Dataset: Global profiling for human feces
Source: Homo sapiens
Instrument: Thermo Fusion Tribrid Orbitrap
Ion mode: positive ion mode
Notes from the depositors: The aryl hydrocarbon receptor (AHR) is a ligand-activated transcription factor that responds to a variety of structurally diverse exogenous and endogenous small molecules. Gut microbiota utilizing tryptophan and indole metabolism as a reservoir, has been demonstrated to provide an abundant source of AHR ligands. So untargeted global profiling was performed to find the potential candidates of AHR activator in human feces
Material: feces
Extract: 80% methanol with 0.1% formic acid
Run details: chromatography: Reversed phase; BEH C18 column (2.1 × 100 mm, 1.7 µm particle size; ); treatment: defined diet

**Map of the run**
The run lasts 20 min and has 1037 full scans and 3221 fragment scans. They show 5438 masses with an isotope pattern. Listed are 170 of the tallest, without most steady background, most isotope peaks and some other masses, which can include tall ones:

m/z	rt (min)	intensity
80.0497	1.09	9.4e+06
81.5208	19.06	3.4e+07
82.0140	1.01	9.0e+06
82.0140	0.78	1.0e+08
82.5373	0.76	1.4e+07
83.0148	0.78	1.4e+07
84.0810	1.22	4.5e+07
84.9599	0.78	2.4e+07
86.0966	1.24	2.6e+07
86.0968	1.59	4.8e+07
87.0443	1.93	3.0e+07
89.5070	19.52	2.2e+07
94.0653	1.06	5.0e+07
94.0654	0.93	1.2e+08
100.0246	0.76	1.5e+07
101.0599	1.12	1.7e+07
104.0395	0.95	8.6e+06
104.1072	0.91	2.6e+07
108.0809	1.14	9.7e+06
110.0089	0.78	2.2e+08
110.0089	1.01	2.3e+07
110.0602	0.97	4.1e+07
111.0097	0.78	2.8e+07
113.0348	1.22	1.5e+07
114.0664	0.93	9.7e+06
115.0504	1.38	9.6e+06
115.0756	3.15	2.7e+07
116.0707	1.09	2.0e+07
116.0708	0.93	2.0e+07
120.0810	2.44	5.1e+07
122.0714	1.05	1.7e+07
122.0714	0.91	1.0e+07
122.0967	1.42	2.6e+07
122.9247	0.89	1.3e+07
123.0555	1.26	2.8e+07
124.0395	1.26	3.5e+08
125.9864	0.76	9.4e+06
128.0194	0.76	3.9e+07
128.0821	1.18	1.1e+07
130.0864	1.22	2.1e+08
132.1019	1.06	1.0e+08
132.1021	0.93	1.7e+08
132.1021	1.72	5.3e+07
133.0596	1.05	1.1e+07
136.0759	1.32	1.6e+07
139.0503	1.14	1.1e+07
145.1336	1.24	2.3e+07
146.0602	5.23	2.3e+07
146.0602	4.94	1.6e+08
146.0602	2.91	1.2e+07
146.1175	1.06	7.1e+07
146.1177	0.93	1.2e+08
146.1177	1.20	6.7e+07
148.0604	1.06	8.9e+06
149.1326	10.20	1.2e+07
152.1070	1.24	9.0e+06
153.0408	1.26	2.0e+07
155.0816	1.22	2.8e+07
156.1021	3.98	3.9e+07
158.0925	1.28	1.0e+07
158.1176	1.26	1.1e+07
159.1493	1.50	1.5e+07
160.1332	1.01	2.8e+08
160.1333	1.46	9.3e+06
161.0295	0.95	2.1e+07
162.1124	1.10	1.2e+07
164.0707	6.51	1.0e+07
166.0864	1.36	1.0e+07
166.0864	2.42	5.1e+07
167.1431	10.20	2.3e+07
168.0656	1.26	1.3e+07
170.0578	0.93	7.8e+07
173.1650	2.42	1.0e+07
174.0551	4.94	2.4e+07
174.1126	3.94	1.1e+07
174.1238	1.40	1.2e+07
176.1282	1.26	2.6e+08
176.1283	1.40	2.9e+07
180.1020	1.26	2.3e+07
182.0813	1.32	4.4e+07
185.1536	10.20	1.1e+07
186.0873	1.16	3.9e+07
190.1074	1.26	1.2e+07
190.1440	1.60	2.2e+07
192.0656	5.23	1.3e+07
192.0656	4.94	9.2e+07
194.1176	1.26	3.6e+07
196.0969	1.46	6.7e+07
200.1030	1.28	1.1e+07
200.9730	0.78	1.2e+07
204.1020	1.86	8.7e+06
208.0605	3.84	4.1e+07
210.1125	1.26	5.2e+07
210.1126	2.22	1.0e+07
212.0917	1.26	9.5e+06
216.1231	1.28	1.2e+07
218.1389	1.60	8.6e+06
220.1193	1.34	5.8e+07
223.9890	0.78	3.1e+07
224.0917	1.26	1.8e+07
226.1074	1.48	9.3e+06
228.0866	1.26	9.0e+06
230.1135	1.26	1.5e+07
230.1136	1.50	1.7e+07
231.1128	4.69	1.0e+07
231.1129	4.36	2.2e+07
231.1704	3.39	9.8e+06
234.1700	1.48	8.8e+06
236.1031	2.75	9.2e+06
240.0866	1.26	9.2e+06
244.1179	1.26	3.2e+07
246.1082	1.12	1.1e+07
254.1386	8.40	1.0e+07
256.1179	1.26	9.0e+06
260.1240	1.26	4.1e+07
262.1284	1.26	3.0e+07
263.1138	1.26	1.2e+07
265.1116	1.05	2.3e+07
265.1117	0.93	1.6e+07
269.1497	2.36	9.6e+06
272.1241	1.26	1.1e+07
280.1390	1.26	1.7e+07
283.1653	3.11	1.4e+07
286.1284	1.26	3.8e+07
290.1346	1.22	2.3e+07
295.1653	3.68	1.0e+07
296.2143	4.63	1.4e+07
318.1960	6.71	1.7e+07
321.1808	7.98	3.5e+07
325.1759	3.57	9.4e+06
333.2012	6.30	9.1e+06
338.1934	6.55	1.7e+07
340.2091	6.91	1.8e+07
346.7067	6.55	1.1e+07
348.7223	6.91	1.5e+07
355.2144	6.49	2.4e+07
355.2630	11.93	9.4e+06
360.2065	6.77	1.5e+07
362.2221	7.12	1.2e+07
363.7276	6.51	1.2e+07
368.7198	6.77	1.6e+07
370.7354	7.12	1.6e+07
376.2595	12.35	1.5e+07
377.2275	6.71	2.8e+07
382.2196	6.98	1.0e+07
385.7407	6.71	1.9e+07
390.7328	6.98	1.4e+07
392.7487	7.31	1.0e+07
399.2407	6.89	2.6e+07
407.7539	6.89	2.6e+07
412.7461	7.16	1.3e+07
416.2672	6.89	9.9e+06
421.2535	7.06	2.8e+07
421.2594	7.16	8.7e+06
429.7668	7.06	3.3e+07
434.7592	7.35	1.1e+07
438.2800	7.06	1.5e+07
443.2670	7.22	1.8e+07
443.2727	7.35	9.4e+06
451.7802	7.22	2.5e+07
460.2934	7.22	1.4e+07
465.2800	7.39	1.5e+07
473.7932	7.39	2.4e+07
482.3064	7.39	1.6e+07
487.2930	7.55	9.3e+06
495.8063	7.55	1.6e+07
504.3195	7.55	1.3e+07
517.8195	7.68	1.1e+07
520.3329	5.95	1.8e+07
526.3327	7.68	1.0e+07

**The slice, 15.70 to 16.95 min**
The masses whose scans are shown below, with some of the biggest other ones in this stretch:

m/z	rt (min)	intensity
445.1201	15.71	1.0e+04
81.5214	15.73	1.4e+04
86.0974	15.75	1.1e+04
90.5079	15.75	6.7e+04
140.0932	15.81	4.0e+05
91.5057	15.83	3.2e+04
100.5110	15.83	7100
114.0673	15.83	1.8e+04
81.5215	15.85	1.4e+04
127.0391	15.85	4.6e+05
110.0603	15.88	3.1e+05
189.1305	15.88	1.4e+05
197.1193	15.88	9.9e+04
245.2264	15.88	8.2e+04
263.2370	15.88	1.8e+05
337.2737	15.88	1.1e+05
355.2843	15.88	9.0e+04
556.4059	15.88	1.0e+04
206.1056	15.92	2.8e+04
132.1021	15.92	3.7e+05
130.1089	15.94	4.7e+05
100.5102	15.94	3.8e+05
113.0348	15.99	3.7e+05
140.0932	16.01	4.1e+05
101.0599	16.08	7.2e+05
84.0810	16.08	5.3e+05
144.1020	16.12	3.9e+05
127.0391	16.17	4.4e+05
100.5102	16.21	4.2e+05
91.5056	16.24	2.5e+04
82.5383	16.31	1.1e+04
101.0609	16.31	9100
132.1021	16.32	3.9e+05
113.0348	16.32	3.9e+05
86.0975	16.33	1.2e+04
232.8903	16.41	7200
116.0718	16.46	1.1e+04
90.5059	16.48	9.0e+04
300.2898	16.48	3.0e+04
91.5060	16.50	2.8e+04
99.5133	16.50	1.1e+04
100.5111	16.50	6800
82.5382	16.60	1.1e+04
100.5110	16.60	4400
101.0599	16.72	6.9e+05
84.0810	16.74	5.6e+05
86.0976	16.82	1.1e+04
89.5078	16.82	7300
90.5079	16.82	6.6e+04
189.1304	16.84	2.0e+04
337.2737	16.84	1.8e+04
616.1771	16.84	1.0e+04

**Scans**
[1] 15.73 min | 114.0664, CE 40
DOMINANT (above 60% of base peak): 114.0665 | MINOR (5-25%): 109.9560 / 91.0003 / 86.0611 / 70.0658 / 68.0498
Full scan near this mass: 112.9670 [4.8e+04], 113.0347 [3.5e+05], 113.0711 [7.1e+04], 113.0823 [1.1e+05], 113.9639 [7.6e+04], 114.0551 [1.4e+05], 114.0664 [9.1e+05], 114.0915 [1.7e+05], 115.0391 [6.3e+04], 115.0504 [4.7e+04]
Likely formula C4H7N3O ([M+H]+, ion C4H8N3O+).

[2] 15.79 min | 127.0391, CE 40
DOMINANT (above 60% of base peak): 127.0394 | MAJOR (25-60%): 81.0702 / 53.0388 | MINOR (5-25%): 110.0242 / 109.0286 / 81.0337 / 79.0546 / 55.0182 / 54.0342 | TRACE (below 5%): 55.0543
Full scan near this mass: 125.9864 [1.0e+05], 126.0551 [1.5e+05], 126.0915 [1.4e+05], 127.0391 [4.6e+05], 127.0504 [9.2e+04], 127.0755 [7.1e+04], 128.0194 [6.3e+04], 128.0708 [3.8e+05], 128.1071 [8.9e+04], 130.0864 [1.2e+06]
Composition C6H7O3+; not identified further.

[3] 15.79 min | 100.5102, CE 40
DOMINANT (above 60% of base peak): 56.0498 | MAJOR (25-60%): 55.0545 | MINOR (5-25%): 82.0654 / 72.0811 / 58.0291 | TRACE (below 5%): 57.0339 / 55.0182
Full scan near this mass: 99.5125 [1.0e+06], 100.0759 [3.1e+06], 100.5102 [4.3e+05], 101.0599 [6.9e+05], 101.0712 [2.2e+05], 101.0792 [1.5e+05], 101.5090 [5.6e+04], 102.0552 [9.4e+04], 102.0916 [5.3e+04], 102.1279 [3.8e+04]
Formula: undetermined. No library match. The spectrum may be mixed.

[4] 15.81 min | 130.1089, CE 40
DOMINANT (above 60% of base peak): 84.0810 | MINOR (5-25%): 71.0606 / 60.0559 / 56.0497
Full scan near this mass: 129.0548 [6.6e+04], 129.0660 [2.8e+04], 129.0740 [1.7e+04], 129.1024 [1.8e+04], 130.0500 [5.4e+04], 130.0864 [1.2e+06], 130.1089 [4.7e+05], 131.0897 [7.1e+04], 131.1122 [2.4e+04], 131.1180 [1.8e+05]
Likely formula C4H11N5 ([M+H]+, ion C4H12N5+). Much of the strong signal is not assigned to this ion. The spectrum may be mixed.

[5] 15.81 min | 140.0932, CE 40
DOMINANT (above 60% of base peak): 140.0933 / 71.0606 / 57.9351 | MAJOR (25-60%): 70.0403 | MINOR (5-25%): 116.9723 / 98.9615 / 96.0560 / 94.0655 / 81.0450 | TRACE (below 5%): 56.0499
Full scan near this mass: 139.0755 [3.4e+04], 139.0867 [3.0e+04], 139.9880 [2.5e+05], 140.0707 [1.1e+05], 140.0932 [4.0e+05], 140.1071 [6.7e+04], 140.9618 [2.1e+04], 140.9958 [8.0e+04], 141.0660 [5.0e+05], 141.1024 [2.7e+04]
Likely formula C5H9N5 ([M+H]+, ion C5H10N5+). The spectrum may be mixed.

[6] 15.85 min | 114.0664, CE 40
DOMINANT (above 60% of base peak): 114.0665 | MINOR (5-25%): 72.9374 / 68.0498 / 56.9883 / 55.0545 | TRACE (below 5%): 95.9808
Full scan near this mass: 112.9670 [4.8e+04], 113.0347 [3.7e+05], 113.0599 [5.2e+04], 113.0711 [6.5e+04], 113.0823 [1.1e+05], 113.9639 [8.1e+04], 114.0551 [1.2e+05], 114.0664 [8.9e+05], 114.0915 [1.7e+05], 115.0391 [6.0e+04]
Likely formula C4H7N3O ([M+H]+, ion C4H8N3O+).

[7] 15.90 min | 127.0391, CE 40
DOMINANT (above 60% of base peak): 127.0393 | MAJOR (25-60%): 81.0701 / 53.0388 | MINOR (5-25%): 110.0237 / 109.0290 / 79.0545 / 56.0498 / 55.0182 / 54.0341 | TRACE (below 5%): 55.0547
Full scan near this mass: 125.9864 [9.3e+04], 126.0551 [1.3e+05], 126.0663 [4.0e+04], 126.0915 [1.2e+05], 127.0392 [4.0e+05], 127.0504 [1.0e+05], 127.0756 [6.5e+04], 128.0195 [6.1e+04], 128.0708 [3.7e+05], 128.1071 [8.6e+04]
Composition C6H7O3+; not identified further.

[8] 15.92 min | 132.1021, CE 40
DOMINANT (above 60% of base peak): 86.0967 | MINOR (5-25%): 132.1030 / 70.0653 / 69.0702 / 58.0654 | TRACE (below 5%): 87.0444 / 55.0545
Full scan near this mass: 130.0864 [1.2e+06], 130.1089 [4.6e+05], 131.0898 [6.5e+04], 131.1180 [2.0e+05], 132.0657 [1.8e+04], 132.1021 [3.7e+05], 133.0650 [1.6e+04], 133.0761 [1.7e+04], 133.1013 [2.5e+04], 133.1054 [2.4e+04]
Tentatively Isoleucine, CCC(C)C(N)C(=O)O or a related isomer (C6H13NO2, [M+H]+). Estimated probability 0.52.
Peaks:
  55.0545 C4H7+ (loss of C2H7NO2)
  58.0654 C3H8N+ (loss of C3H6O2)
  69.0702 C5H9+ (loss of CH5NO2)
  70.0653 C4H8N+ (loss of C2H6O2)
  86.0967 C5H12N+ (loss of CH2O2)
  87.0444 C4H7O2+ (loss of C2H7N)
  132.1030 precursor
Candidates for C6H13NO2 [M+H]+, with the chance of each:
  0.26 Isoleucine, CCC(C)C(N)C(=O)O
  0.09 Leucine, CC(C)CC(N)C(=O)O
  0.03 Norleucine, CCCCC(N)C(=O)O
  0.62 other

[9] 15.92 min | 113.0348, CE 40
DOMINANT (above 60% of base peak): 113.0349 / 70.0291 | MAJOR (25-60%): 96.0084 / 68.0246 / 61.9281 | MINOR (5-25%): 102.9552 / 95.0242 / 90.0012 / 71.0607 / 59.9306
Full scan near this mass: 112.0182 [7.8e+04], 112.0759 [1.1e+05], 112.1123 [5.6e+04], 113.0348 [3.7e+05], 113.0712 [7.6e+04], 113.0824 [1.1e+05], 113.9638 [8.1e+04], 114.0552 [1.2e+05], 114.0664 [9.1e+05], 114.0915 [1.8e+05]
Tentatively Uracil, O=c1cc[nH]c(=O)[nH]1 (C4H4N2O2, [M+H]+). Estimated probability 0.51.
Peaks:
  70.0291 C3H4NO+ (loss of HNCO)
  95.0242 C4H3N2O+ (loss of H2O)
  96.0084 C4H2NO2+ (loss of NH3)
  113.0349 precursor
Candidates for C4H4N2O2 [M+H]+, with the chance of each:
  0.51 Uracil, O=c1cc[nH]c(=O)[nH]1
  0.06 4-iminooxazin-3-one, N=c1cco[nH]c1=O
  0.43 other

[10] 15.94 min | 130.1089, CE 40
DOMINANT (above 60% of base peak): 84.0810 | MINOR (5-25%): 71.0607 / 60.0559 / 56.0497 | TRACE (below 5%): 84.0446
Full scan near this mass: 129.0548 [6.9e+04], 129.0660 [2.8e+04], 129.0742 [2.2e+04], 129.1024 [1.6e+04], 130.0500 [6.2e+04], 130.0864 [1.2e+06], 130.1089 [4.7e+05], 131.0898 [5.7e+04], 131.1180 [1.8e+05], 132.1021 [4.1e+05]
Likely formula C4H11N5 ([M+H]+, ion C4H12N5+). Much of the strong signal is not assigned to this ion. The spectrum may be mixed.

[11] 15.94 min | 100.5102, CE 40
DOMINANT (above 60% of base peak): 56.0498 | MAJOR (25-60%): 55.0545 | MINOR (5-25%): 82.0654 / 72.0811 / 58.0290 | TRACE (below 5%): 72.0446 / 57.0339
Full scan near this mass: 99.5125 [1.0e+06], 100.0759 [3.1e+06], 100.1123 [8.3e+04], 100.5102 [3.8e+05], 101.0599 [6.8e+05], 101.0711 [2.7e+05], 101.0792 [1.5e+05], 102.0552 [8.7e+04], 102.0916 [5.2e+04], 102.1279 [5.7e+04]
Formula: undetermined. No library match. The spectrum may be mixed.

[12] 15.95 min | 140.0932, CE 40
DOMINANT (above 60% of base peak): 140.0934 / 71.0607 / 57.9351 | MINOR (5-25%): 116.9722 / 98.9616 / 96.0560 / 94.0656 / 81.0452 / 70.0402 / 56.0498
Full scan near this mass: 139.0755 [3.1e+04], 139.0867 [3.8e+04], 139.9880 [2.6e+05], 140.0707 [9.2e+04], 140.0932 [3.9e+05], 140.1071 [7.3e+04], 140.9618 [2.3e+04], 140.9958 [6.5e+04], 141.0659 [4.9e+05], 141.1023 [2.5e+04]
Likely formula C5H9N5 ([M+H]+, ion C5H10N5+). The spectrum may be mixed.

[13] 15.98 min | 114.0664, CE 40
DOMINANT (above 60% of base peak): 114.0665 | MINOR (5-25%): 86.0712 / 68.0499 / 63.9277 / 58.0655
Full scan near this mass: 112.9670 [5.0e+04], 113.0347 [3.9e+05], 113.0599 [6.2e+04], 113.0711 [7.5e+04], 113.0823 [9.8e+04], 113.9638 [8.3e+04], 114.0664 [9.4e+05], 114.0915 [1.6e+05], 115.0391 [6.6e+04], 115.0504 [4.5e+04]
Likely formula C4H7N3O ([M+H]+, ion C4H8N3O+).

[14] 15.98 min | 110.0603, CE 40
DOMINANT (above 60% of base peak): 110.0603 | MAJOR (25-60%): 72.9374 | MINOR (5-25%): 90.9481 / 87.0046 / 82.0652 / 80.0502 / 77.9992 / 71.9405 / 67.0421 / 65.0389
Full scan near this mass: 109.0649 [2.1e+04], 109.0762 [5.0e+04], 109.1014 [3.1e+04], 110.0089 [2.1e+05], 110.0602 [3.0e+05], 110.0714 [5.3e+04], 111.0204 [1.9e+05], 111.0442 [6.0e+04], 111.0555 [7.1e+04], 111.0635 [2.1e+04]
Tentative composition C6H8NO+.

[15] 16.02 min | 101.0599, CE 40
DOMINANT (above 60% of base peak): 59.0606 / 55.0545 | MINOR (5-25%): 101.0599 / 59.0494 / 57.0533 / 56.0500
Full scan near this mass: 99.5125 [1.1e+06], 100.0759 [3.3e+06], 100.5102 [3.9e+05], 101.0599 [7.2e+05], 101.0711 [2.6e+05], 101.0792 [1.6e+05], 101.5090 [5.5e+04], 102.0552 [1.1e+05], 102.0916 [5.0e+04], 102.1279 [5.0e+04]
Likely formula C5H8O2 ([M+H]+, ion C5H9O2+). Estimated probability 0.86.
Peaks:
  55.0545 C4H7+ (loss of CH2O2)
  59.0494 C3H7O+ (loss of C2H2O)
  101.0599 precursor
Candidates for C5H8O2 [M+H]+, with the chance of each:
  0.16 5-valerolactone, O=C1CCCCO1
  0.06 3,3-Dimethylacrylic acid, CC(C)=CC(=O)O
  0.05 4-pentenoic acid, C=CCCC(=O)O
  0.05 Tiglic acid, CC=C(C)C(=O)O
  0.03 Gamma-Valerolactone, CC1CCC(=O)O1
  0.65 other

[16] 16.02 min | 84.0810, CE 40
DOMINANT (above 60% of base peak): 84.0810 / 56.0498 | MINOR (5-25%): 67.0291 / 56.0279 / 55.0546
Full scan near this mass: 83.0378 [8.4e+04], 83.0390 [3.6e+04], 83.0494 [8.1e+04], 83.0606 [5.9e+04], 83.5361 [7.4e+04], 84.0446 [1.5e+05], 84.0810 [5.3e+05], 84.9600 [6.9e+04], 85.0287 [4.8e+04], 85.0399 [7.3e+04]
Likely formula C5H9N ([M+H]+, ion C5H10N+). Estimated probability 0.72.
Peaks:
  55.0546 C4H7+ (loss of CH3N)
  56.0498 C3H6N+ (loss of C2H4)
  84.0810 precursor
Candidates for C5H9N [M+H]+, with the chance of each:
  0.08 Pentanenitrile, CCCCC#N
  0.05 2-Methylbutyronitrile, CCC(C)C#N
  0.04 2-ethyl-3-methyl-2H-azirine, CCC1N=C1C
  0.83 other

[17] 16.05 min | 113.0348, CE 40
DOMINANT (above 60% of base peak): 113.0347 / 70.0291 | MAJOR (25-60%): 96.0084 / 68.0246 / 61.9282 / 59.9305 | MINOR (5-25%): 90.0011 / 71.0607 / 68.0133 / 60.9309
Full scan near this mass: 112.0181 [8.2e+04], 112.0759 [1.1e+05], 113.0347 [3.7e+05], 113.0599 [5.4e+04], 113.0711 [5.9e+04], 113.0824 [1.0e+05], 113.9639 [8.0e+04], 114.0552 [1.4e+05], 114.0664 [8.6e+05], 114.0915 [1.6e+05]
Tentatively Uracil, O=c1cc[nH]c(=O)[nH]1 (C4H4N2O2, [M+H]+).

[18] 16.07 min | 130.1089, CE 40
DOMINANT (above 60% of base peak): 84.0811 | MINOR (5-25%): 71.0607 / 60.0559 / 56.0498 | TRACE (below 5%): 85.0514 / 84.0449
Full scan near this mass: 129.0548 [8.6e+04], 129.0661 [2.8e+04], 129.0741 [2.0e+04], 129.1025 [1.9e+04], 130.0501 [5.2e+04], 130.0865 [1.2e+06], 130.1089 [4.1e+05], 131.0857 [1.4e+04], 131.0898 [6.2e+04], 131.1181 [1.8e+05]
Likely formula C4H11N5 ([M+H]+, ion C4H12N5+). Much of the strong signal is not assigned to this ion. The spectrum may be mixed.

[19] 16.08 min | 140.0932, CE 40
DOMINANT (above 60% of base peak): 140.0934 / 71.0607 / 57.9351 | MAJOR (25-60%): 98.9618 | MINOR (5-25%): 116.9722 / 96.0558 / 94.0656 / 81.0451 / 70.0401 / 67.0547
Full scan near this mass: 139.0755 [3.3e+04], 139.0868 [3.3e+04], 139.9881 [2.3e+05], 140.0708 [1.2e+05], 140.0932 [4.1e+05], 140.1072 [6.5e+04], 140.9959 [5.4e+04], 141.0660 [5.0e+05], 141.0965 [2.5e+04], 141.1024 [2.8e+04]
Likely formula C5H9N5 ([M+H]+, ion C5H10N5+). The spectrum may be mixed.

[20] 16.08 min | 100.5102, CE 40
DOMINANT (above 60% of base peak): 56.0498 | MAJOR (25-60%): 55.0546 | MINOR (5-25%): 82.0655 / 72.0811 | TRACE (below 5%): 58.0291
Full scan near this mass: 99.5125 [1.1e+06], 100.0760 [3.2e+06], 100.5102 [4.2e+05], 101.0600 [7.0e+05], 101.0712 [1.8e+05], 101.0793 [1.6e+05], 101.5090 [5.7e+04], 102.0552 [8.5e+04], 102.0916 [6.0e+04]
Formula: undetermined. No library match. The spectrum may be mixed.

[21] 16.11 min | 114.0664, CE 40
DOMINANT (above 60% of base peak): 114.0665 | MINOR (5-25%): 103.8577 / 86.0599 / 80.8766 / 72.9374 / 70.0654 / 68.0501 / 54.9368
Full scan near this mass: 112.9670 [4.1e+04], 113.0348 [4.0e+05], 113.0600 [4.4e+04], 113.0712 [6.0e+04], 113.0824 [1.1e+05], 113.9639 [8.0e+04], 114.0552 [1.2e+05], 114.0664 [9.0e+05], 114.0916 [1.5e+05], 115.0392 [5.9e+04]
Likely formula C4H7N3O ([M+H]+, ion C4H8N3O+).

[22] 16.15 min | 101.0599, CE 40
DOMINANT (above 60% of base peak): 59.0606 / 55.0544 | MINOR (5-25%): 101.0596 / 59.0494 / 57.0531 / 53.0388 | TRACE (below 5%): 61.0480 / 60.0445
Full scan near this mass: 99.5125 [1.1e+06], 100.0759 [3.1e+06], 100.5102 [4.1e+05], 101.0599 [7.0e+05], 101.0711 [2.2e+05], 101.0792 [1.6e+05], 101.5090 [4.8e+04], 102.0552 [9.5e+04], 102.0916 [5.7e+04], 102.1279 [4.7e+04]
Likely formula C5H8O2 ([M+H]+, ion C5H9O2+).

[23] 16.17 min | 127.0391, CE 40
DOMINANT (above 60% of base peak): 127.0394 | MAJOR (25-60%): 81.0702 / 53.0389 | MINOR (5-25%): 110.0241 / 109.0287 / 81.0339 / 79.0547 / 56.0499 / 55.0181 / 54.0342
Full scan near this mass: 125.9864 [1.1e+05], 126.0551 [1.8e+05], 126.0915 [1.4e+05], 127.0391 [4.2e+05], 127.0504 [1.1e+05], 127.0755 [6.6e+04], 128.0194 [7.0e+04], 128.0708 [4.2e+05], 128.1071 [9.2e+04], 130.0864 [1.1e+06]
Composition C6H7O3+; not identified further.

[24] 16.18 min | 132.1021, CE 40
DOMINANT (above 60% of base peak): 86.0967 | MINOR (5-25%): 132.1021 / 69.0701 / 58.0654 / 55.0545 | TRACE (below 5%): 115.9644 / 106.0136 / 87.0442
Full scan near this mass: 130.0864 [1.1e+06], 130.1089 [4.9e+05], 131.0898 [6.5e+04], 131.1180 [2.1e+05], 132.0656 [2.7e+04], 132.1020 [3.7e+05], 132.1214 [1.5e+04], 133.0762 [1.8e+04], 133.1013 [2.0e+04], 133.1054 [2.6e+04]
Tentatively Isoleucine, CCC(C)C(N)C(=O)O or a related isomer (C6H13NO2, [M+H]+). Estimated probability 0.52.
Peaks:
  55.0545 C4H7+ (loss of C2H7NO2)
  58.0654 C3H8N+ (loss of C3H6O2)
  69.0701 C5H9+ (loss of CH5NO2)
  86.0967 C5H12N+ (loss of CH2O2)
  132.1021 precursor
Candidates for C6H13NO2 [M+H]+, with the chance of each:
  0.26 Isoleucine, CCC(C)C(N)C(=O)O
  0.09 Leucine, CC(C)CC(N)C(=O)O
  0.03 Norleucine, CCCCC(N)C(=O)O
  0.62 other

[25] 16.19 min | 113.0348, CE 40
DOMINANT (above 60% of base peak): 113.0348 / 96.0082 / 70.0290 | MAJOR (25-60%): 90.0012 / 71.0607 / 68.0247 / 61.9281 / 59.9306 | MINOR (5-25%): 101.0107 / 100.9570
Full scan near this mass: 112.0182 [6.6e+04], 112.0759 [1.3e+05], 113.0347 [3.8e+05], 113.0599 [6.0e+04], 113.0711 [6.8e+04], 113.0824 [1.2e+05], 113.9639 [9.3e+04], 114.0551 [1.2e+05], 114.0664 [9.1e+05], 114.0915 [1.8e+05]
Tentatively Uracil, O=c1cc[nH]c(=O)[nH]1 (C4H4N2O2, [M+H]+).

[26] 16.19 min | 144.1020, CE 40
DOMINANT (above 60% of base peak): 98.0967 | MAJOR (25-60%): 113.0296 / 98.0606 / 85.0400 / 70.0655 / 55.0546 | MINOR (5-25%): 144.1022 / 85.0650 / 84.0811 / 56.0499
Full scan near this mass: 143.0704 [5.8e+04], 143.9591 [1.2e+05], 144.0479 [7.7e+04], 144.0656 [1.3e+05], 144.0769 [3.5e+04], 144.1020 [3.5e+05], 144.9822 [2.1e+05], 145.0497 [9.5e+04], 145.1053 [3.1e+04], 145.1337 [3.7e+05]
Tentative composition C7H14NO2+. The call may need more than this one scan. Estimated probability 0.84. The spectrum may be mixed.
Peaks:
  55.0546 C4H7+ (loss of C3H7NO2)
  56.0499 C3H6N+ (loss of C4H8O2)
  70.0655 C4H8N+ (loss of C3H6O2)
  84.0811 C5H10N+ (loss of C2H4O2)
  85.0650 C5H9O+ (loss of C2H5NO)
  98.0606 C5H8NO+ (loss of C2H6O)
  98.0967 C6H12N+ (loss of CH2O2)
  144.1022 precursor

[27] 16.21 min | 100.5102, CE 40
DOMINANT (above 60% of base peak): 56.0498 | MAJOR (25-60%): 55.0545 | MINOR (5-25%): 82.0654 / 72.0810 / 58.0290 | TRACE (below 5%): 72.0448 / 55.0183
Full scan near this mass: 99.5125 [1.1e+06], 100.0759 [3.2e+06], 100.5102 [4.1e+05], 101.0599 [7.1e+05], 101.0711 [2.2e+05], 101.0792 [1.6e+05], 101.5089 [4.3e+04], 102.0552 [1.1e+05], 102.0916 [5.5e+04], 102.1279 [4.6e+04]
Formula: undetermined. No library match. The spectrum may be mixed.

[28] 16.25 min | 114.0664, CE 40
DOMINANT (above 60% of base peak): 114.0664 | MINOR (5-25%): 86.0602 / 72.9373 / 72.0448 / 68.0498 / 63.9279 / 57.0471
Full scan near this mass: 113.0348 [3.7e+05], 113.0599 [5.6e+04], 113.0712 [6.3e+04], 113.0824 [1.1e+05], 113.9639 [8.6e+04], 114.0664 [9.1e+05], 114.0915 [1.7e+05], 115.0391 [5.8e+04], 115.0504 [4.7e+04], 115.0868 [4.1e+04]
Likely formula C4H7N3O ([M+H]+, ion C4H8N3O+).

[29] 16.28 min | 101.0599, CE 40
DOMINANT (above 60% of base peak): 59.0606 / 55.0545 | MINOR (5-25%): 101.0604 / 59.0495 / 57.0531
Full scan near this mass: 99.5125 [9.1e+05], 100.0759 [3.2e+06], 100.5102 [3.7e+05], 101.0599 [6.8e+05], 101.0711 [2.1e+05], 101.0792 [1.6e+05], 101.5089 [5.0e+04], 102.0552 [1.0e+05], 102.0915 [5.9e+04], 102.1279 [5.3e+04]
Likely formula C5H8O2 ([M+H]+, ion C5H9O2+). Estimated probability 0.86.
Peaks:
  55.0545 C4H7+ (loss of CH2O2)
  59.0495 C3H7O+ (loss of C2H2O)
  101.0604 precursor
Candidates for C5H8O2 [M+H]+, with the chance of each:
  0.16 5-valerolactone, O=C1CCCCO1
  0.06 3,3-Dimethylacrylic acid, CC(C)=CC(=O)O
  0.05 4-pentenoic acid, C=CCCC(=O)O
  0.05 Tiglic acid, CC=C(C)C(=O)O
  0.03 Gamma-Valerolactone, CC1CCC(=O)O1
  0.65 other

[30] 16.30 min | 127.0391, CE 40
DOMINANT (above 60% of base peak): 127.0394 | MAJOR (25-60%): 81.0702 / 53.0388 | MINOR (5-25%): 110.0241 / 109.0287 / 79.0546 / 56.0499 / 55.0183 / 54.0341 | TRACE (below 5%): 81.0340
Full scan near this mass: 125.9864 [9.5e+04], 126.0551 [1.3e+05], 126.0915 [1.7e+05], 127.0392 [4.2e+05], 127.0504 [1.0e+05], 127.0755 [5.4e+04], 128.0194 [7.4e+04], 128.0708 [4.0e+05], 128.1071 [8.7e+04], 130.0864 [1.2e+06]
Composition C6H7O3+; not identified further.

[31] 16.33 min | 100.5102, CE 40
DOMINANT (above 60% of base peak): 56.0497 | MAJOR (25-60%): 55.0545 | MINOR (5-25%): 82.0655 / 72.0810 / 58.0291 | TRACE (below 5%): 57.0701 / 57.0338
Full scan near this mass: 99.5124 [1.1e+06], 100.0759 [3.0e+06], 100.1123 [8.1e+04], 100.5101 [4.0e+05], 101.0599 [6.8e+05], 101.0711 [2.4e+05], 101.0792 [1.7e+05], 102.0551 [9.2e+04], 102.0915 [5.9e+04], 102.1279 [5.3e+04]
Formula: undetermined. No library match. The spectrum may be mixed.

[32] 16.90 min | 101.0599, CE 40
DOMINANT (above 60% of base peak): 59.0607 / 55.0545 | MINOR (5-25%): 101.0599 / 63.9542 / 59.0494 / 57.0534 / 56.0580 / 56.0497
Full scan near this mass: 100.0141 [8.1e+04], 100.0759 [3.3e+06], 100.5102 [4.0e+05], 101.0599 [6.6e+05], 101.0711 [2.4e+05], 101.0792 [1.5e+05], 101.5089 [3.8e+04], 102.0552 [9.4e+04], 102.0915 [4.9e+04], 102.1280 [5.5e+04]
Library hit: 5-valerolactone; C5H8O2; [M+H]+; O=C1CCCCO1.
Peaks:
  55.0545 C4H7+ (loss of CH2O2)
  59.0494 C3H7O+ (loss of C2H2O)
  101.0599 precursor

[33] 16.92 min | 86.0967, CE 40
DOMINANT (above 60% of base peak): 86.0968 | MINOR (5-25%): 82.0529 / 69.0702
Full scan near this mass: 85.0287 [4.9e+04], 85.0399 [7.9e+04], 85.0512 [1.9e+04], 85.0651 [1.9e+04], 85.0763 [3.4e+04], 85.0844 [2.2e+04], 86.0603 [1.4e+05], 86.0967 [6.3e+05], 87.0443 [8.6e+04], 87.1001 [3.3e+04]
Composition C5H12N+; not identified further. Possibly formed in the source. Estimated probability 1.00.
Peaks:
  69.0702 C5H9+ (loss of NH3)
  86.0968 precursor

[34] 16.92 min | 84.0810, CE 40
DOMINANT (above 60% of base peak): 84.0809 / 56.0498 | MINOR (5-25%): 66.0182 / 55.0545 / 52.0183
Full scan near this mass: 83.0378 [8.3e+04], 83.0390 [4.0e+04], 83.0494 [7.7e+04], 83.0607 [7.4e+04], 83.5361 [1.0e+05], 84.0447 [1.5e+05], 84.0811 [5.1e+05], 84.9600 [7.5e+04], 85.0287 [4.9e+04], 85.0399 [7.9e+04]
Composition C5H10N+; not identified further. Estimated probability 1.00.
Peaks:
  55.0545 C4H7+ (loss of CH3N)
  56.0498 C3H6N+ (loss of C2H4)
  84.0809 precursor
Candidates for C5H9N [M+H]+, with the chance of each:
  0.07 Pentanenitrile, CCCCC#N
  0.04 2-Methylbutyronitrile, CCC(C)C#N
  0.89 other

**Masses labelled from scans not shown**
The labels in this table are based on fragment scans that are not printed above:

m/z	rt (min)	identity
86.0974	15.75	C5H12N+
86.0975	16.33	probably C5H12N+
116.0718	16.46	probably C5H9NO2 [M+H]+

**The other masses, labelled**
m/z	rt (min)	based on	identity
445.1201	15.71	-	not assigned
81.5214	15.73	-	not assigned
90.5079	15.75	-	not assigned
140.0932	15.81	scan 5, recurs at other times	probably C5H9N5 [M+H]+ (the spectrum may be mixed) (perhaps background, or a peak's tail)
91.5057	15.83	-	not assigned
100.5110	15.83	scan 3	not assigned
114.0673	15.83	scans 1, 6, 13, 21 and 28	probably C4H7N3O [M+H]+
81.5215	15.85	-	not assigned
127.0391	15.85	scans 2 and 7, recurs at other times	probably C6H7O3+ (perhaps background, or a peak's tail)
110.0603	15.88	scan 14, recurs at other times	tentatively C6H8NO+ (perhaps background, or a peak's tail)
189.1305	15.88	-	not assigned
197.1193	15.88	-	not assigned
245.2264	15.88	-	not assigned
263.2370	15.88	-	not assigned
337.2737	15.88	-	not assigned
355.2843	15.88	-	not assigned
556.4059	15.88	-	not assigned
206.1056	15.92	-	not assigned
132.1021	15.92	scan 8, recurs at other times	tentatively Isoleucine or an isomer, C6H13NO2 [M+H]+ (perhaps background, or a peak's tail)
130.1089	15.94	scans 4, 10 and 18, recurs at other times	probably C4H11N5 [M+H]+ (the spectrum may be mixed) (perhaps background, or a peak's tail)
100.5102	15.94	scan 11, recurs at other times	not assigned (perhaps background, or a peak's tail)
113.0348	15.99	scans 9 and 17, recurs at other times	tentatively Uracil, C4H4N2O2 [M+H]+ (perhaps background, or a peak's tail)
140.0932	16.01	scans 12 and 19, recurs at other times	probably C5H9N5 [M+H]+ (the spectrum may be mixed) (perhaps background, or a peak's tail)
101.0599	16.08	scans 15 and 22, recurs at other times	probably C5H8O2 [M+H]+ (perhaps background, or a peak's tail)
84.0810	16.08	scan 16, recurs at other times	probably C5H9N [M+H]+ (perhaps background, or a peak's tail)
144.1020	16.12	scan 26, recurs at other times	tentatively C7H14NO2+ (the spectrum may be mixed) (perhaps background, or a peak's tail)
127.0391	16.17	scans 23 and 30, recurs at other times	probably C6H7O3+ (perhaps background, or a peak's tail)
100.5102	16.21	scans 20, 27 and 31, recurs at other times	not assigned (perhaps background, or a peak's tail)
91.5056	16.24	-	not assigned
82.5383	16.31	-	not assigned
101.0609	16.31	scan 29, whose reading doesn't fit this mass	not assigned
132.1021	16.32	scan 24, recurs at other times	tentatively Isoleucine or an isomer, C6H13NO2 [M+H]+ (perhaps background, or a peak's tail)
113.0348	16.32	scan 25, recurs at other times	tentatively Uracil, C4H4N2O2 [M+H]+ (perhaps background, or a peak's tail)
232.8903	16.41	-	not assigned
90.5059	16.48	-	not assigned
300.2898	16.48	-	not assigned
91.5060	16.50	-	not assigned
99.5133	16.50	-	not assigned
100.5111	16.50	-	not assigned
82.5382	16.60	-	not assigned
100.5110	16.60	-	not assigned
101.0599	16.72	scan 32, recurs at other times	putatively 5-valerolactone, C5H8O2 [M+H]+ (perhaps background, or a peak's tail)
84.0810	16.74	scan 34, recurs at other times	C5H10N+ (perhaps background, or a peak's tail)
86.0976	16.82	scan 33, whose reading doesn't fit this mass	not assigned
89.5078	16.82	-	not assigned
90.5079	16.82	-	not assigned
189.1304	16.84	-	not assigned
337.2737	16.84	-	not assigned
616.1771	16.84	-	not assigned